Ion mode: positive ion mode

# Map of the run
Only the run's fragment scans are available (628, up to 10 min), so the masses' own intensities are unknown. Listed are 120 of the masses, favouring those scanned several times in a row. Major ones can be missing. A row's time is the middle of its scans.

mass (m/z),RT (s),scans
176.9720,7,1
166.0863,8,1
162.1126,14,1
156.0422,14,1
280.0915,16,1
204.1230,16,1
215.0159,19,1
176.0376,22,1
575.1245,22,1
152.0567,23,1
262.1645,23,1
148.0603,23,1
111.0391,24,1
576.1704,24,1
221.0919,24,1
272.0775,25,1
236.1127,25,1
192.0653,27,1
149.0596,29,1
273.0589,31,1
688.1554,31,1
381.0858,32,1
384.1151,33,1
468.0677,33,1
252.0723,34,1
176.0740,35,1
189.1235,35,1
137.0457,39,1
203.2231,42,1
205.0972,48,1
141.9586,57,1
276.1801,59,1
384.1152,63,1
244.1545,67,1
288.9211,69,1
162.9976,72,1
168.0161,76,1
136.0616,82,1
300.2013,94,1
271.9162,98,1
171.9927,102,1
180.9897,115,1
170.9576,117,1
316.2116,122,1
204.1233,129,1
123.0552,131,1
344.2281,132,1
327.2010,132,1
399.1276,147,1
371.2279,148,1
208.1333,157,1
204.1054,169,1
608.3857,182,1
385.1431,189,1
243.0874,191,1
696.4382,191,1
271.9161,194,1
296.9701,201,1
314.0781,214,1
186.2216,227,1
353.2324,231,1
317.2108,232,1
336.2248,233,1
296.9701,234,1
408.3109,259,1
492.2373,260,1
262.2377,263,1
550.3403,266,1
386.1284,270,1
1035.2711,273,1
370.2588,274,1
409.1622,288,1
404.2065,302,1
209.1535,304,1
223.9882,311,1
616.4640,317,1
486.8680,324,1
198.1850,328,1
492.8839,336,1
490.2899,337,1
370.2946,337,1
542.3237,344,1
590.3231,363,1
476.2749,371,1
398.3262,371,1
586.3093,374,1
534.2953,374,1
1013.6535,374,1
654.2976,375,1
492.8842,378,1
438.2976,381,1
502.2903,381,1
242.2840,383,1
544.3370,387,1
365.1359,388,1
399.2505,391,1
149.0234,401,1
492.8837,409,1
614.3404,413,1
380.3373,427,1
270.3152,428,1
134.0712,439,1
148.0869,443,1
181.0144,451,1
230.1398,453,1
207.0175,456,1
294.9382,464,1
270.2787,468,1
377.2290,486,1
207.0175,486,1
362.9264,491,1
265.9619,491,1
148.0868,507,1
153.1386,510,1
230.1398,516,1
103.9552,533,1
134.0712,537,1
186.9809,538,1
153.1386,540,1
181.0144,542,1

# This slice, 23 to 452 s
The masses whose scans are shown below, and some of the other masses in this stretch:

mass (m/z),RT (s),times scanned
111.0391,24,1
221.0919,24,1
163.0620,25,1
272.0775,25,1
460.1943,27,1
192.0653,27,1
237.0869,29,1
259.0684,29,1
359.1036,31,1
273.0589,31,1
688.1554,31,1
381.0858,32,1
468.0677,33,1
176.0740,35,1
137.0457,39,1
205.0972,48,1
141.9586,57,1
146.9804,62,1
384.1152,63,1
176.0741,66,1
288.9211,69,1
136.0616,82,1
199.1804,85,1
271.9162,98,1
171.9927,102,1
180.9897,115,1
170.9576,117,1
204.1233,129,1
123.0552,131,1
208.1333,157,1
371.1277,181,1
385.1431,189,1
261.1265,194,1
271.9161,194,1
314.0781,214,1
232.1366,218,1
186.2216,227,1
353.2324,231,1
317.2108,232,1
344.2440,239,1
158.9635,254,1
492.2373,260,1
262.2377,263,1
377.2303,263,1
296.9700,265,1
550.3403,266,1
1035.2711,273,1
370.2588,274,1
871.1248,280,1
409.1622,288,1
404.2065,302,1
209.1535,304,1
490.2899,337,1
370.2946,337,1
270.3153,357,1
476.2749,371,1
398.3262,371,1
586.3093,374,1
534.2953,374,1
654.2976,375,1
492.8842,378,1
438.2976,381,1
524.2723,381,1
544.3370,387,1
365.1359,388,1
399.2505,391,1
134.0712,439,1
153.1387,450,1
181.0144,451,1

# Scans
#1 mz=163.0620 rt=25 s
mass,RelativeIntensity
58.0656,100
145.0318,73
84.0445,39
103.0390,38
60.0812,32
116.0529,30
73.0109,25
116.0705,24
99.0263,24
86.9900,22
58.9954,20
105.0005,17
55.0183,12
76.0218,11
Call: Tentative composition C6H12NO2S+. The selected precursor is its M+1 isotope peak.

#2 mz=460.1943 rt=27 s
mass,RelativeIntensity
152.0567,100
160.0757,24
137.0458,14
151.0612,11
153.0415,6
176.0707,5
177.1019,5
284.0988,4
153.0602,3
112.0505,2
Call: Tentatively 5-methyltetrahydrofolic acid, CN1c2c(nc(N)[nH]c2=O)NCC1CNc1ccc(C(=O)NC(CCC(=O)O)C(=O)O)cc1 or a related isomer (C20H25N7O6, [M+H]+). This scan alone may not settle the call.
Candidates for C20H25N7O6 [M+H]+, with the chance of each:
5-methyltetrahydrofolic acid, CN1c2c(nc(N)[nH]c2=O)NCC1CNc1ccc(C(=O)NC(CCC(=O)O)C(=O)O)cc1 0.41
Nc1nc2c(c(=O)[nH]1)NC(CCNc1ccc(C(=O)NC(CCC(=O)O)C(=O)O)cc1)CN2 0.03
NC1NC(=O)C2=C(NCC3CN(c4ccc(C(=O)NC(CCC(=O)O)C(=O)O)cc4)CN23)N1 0.03
not listed 0.53
Peak assignments:
137.0458: C5H5N4O+
151.0612: C6H7N4O+
152.0567: C5H6N5O+
153.0415: C5H5N4O2+
160.0757: C10H10NO+
176.0707: C10H10NO2+
177.1019: C10H13N2O+
284.0988: C10H14N5O5+

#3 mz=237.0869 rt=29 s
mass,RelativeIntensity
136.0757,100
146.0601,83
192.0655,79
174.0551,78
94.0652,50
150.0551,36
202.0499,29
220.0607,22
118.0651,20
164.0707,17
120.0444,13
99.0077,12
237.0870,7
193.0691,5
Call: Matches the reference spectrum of Formylkynurenine. Formula C11H12N2O4, ion [M+H]+, structure NC(CC(=O)c1ccccc1NC=O)C(=O)O. Stereochemistry is not determined. (Organic oxygen compounds / Organooxygen compounds).
Peak assignments:
94.0652: C6H8N+
99.0077: C4H3O3+
118.0651: C8H8N+
120.0444: C7H6NO+ (piece *c1ccccc1NC=O)
136.0757: C8H10NO+
146.0601: C9H8NO+
150.0551: C8H8NO2+ (piece *C(=O)c1ccccc1NC=O)
164.0707: C9H10NO2+ (piece *CC(=O)c1ccccc1NC=O)
174.0551: C10H8NO2+
192.0655: C10H10NO3+
202.0499: C11H8NO3+
220.0607: C11H10NO4+
237.0870: C11H13N2O4+ precursor

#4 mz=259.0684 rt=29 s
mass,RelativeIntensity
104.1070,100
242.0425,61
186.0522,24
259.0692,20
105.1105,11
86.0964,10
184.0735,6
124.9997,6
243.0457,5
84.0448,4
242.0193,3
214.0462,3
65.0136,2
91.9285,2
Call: Comes out with scan 3, and together they fit one molecule, C11H12N2O4, as [M+H]+ there and [M+Na]+ here. The ion is then C11H12N2NaO4+.

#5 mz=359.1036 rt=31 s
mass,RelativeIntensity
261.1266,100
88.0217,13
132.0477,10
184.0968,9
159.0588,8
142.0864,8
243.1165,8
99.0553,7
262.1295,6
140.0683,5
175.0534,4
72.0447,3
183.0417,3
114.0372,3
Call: Likely Phosphopantetheine, CC(C)(COP(=O)(O)O)C(O)C(=O)NCCC(=O)NCCS (C11H23N2O7PS, [M+H]+). Class: Organic phosphoric acids and derivatives.
Candidates for C11H23N2O7PS [M+H]+, with the chance of each:
Phosphopantetheine, CC(C)(COP(=O)(O)O)C(O)C(=O)NCCC(=O)NCCS 0.80
not listed 0.20
Peak assignments:
88.0217: C3H6NS+
99.0553: C4H7N2O+
132.0477: C5H10NOS+ (piece *CCC(=O)NCCS)
142.0864: C7H12NO2+
159.0588: C6H11N2OS+
175.0534: C6H11N2O2S+ (piece *C(=O)NCCC(=O)NCCS)
184.0968: C9H14NO3+
261.1266: C11H21N2O3S+ (piece *CC(C)(C)C(O)C(=O)NCCC(=O)NCCS)

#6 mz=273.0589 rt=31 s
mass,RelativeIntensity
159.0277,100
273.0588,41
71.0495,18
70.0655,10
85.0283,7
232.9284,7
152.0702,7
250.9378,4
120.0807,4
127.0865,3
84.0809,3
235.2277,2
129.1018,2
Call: C10H10N4NaO4+; most likely C10H10N4O4 as [M+Na]+. No structure assigned. Another ion of the same compound would help confirm this.
Peak assignments:
70.0655: C4H8N+
71.0495: C4H7O+
85.0283: C4H5O2+
152.0702: C8H10NO2+
159.0277: C5H4N4NaO+
273.0588: C10H10N4NaO4+ precursor

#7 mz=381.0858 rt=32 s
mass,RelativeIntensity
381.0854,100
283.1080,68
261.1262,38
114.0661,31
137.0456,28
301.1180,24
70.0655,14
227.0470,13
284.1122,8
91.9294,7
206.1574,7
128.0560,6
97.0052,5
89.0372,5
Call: Elutes with scan 5, and together they fit one molecule, C11H23N2O7PS, as [M+H]+ there and [M+Na]+ here. Tentatively Phosphopantetheine, CC(C)(COP(=O)(O)O)C(O)C(=O)NCCC(=O)NCCS (C11H23N2O7PS, [M+Na]+).
Candidates for C11H23N2O7PS [M+Na]+, with the chance of each:
Phosphopantetheine, CC(C)(COP(=O)(O)O)C(O)C(=O)NCCC(=O)NCCS 0.52
not listed 0.48
Peak assignments:
70.0655: C4H8N+
283.1080: C11H20N2NaO3S+
381.0854: C11H23N2NaO7PS+ precursor

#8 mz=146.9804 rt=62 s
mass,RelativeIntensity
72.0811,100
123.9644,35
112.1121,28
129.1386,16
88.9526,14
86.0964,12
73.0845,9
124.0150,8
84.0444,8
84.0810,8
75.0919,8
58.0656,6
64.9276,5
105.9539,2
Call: No formula scored well. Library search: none.

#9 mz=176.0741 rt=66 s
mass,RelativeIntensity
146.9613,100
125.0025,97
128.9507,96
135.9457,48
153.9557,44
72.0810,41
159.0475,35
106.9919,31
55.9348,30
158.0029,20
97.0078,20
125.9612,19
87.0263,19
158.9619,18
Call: Tentative composition C7H14NO2S+. This spectrum alone may not be enough to confirm it. Much of the strong signal is not assigned to this ion.

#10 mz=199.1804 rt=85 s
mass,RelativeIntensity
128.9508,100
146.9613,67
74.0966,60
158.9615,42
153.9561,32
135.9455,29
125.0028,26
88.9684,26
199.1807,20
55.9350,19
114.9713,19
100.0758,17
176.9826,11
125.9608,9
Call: C11H23N2O+; most likely C11H22N2O as [M+H]+. No structure assigned. Much of the strong signal is not assigned to this ion.

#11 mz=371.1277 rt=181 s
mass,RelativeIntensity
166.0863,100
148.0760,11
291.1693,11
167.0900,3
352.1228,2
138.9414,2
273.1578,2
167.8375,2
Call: Ranked ion formulas (unconfirmed): C16H23N2O6S+ 0.11. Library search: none.

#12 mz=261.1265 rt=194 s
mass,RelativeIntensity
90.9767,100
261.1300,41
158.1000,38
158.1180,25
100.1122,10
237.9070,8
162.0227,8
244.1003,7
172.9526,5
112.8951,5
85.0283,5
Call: Small ions: 158.1180 C8H16NO2+, 100.1122 C6H14N+. No formula scored well. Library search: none.

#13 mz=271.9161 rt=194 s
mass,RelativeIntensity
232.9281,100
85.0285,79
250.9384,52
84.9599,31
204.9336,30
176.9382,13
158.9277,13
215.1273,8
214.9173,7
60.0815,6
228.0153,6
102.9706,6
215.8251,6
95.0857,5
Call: Reads as inorganic or metal-containing ion.

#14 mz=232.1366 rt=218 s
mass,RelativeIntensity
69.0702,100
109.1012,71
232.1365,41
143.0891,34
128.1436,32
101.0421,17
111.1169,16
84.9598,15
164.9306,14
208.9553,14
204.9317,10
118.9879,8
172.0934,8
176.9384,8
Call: C11H22NO2S+; most likely C11H21NO2S as [M+H]+. No structure assigned. Class: Carboxylic acids and derivatives.
Candidates for C11H21NO2S [M+H]+, with the chance of each:
2-heptan-3-yl-1,3-thiazolidine-4-carboxylic acid, CCCCC(CC)C1NC(C(=O)O)CS1 0.27
2-heptyl-1,3-thiazolidine-4-carboxylic acid, CCCCCCCC1NC(C(=O)O)CS1 0.18
CCCCCC(C)C1NC(C(=O)O)CS1 (in silico) 0.03
not listed 0.52
Peak assignments:
69.0702: C5H9+
101.0421: C5H9S+
109.1012: C8H13+
111.1169: C8H15+
128.1436: C8H18N+
143.0891: C8H15S+
232.1365: C11H22NO2S+ precursor

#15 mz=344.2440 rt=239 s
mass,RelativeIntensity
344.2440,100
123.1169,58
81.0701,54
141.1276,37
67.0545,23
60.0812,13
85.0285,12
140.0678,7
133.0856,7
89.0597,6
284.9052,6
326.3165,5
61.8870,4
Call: C18H34NO5+; most likely C18H33NO5 as [M+H]+. No structure assigned.
Peak assignments:
60.0812: C3H10N+
67.0545: C5H7+
81.0701: C6H9+
85.0285: C4H5O2+
123.1169: C9H15+
141.1276: C9H17O+
344.2440: C18H34NO5+ precursor

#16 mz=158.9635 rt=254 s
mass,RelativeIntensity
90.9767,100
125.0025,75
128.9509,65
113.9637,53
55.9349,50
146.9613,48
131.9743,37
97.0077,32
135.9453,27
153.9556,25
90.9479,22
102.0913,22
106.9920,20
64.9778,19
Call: Reads as salt cluster ion.

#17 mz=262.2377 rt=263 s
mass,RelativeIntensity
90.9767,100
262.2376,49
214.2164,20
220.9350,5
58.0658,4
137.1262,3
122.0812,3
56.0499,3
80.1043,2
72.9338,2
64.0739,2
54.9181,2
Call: Tentative composition C14H32NO3+. This scan alone may not settle the call. Much of the strong signal is not assigned to this ion.

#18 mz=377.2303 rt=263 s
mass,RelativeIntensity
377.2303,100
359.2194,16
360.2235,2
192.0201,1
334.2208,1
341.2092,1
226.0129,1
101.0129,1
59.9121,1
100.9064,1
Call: Ion formula C20H34NaO5+; adduct and structure open. This scan alone may not settle the call.
Candidates for C20H34O5 [M+Na]+, with the chance of each:
dinoprost, CCCCCC(O)C=CC1C(O)CC(O)C1CC=CCCCC(=O)O 0.42
alprostadil, CCCCCC(O)C=CC1C(O)CC(=O)C1CCCCCCC(=O)O 0.09
CCCCCC(C)(O)C=CC1CCC(=O)C1CCCCOCC(=O)O 0.03
not listed 0.46
Peak assignments:
359.2194: C20H32NaO4+
377.2303: C20H34NaO5+ precursor

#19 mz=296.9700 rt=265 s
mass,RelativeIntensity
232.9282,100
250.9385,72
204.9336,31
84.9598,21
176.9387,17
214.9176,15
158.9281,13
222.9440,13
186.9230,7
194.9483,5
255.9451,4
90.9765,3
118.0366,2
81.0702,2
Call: Reads as inorganic or metal-containing ion.

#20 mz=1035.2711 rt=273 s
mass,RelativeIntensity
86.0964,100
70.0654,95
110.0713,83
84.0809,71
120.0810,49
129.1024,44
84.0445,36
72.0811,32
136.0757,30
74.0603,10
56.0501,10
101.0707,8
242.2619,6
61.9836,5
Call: Small ions: 136.0757 C8H10NO+, 129.1024 C6H13N2O+, 120.0810 C8H10N+, 110.0713 C5H8N3+, 101.0707 C4H9N2O+, 86.0964 C5H12N+, 84.0809 C5H10N+, 84.0445 C4H6NO+, 74.0603 C3H8NO+, 72.0811 C4H10N+, 70.0654 C4H8N+, 56.0501 C3H6N+. No formula scored well. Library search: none.

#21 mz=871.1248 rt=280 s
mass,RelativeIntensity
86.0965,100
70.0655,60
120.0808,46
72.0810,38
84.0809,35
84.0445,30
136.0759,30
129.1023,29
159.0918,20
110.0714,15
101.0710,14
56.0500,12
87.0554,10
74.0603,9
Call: Small ions: 159.0918 C10H11N2+, 136.0759 C8H10NO+, 129.1023 C6H13N2O+, 120.0808 C8H10N+, 110.0714 C5H8N3+, 101.0710 C4H9N2O+, 87.0554 C3H7N2O+, 86.0965 C5H12N+, 84.0809 C5H10N+, 84.0445 C4H6NO+, 74.0603 C3H8NO+, 72.0810 C4H10N+, 70.0655 C4H8N+, 56.0500 C3H6N+. No formula scored well. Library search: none.

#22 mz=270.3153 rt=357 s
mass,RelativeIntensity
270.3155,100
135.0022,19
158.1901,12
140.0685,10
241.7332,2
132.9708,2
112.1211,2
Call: Tentative composition C18H40N+.

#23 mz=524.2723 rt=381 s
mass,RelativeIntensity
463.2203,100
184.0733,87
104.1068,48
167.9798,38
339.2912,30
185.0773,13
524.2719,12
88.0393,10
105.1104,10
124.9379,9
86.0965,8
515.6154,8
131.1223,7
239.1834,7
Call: Small ions: 104.1068 C5H14NO+, 88.0393 C3H6NO2+, 86.0965 C5H12N+. No formula scored well. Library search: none.

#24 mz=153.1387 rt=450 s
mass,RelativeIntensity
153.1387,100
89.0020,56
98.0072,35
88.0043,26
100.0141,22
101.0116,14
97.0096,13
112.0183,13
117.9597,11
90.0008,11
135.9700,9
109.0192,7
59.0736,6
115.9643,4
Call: Tentative composition C9H17N2+. Another ion of the same compound would help confirm this. Much of the strong signal is not assigned to this ion.

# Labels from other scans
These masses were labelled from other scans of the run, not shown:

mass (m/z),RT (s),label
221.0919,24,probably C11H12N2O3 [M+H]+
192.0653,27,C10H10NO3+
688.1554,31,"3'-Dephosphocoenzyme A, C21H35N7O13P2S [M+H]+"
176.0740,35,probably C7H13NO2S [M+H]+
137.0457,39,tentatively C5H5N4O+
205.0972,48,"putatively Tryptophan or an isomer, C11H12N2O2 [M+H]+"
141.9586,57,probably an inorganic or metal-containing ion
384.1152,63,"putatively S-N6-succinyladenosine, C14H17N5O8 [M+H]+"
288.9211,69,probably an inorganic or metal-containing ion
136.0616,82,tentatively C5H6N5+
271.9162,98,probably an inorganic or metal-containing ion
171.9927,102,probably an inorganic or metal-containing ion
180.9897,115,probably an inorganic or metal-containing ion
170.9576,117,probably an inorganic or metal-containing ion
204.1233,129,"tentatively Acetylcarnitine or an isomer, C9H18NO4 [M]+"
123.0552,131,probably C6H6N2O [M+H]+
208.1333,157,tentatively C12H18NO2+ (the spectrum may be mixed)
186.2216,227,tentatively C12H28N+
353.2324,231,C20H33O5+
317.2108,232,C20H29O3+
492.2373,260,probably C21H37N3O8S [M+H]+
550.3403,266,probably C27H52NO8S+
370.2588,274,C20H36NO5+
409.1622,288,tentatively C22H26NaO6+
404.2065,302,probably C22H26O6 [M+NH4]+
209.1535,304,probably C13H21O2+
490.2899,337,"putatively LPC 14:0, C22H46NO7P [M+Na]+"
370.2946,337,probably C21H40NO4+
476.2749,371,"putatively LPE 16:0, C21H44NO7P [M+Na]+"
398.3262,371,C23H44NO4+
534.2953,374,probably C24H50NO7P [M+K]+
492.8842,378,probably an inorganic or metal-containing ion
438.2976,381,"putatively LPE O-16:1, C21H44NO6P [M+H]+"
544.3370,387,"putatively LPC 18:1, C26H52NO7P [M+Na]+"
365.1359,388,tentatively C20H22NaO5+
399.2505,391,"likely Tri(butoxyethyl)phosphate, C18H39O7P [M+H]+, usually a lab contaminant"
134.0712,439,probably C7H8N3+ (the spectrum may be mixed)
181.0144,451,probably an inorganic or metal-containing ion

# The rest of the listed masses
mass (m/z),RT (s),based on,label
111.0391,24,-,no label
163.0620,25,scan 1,perhaps an isotope peak of C6H12NO2S+
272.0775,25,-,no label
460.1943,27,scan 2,"tentatively 5-methyltetrahydrofolic acid or an isomer, C20H25N7O6 [M+H]+"
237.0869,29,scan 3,"putatively Formylkynurenine, C11H12N2O4 [M+H]+"
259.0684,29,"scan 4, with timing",probably [M+Na]+ of the molecule that gives 237.0869 (putatively Formylkynurenine)
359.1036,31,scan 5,"likely Phosphopantetheine, C11H23N2O7PS [M+H]+"
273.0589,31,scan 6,probably C10H10N4O4 [M+Na]+
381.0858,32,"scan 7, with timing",probably [M+Na]+ of the molecule that gives 359.1036 (likely Phosphopantetheine)
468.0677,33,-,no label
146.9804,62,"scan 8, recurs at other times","no label (perhaps background, or a peak's tail)"
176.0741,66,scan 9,tentatively C7H14NO2S+ (the spectrum may be mixed)
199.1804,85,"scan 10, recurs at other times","probably C11H22N2O [M+H]+ (the spectrum may be mixed) (perhaps background, or a peak's tail)"
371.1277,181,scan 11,no label
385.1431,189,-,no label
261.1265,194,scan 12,no label
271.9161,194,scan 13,probably an inorganic or metal-containing ion
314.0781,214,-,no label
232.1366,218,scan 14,probably C11H21NO2S [M+H]+
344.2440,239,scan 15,probably C18H33NO5 [M+H]+
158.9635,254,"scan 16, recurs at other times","probably a salt cluster ion (perhaps background, or a peak's tail)"
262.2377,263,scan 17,tentatively C14H32NO3+ (the spectrum may be mixed)
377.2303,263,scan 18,probably C20H34NaO5+
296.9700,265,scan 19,probably an inorganic or metal-containing ion
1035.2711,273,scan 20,no label
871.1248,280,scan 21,no label
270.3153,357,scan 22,tentatively C18H40N+
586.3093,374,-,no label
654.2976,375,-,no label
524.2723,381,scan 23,no label
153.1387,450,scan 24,tentatively C9H17N2+ (the spectrum may be mixed)

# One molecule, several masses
- At 29 s, 2 masses probably come from one molecule, putatively Formylkynurenine (C11H12N2O4): 237.0869 [M+H]+ and 259.0684 [M+Na]+.
- At 31 s, 2 masses probably come from one molecule, likely Phosphopantetheine (C11H23N2O7PS): 359.1036 [M+H]+ and 381.0858 [M+Na]+.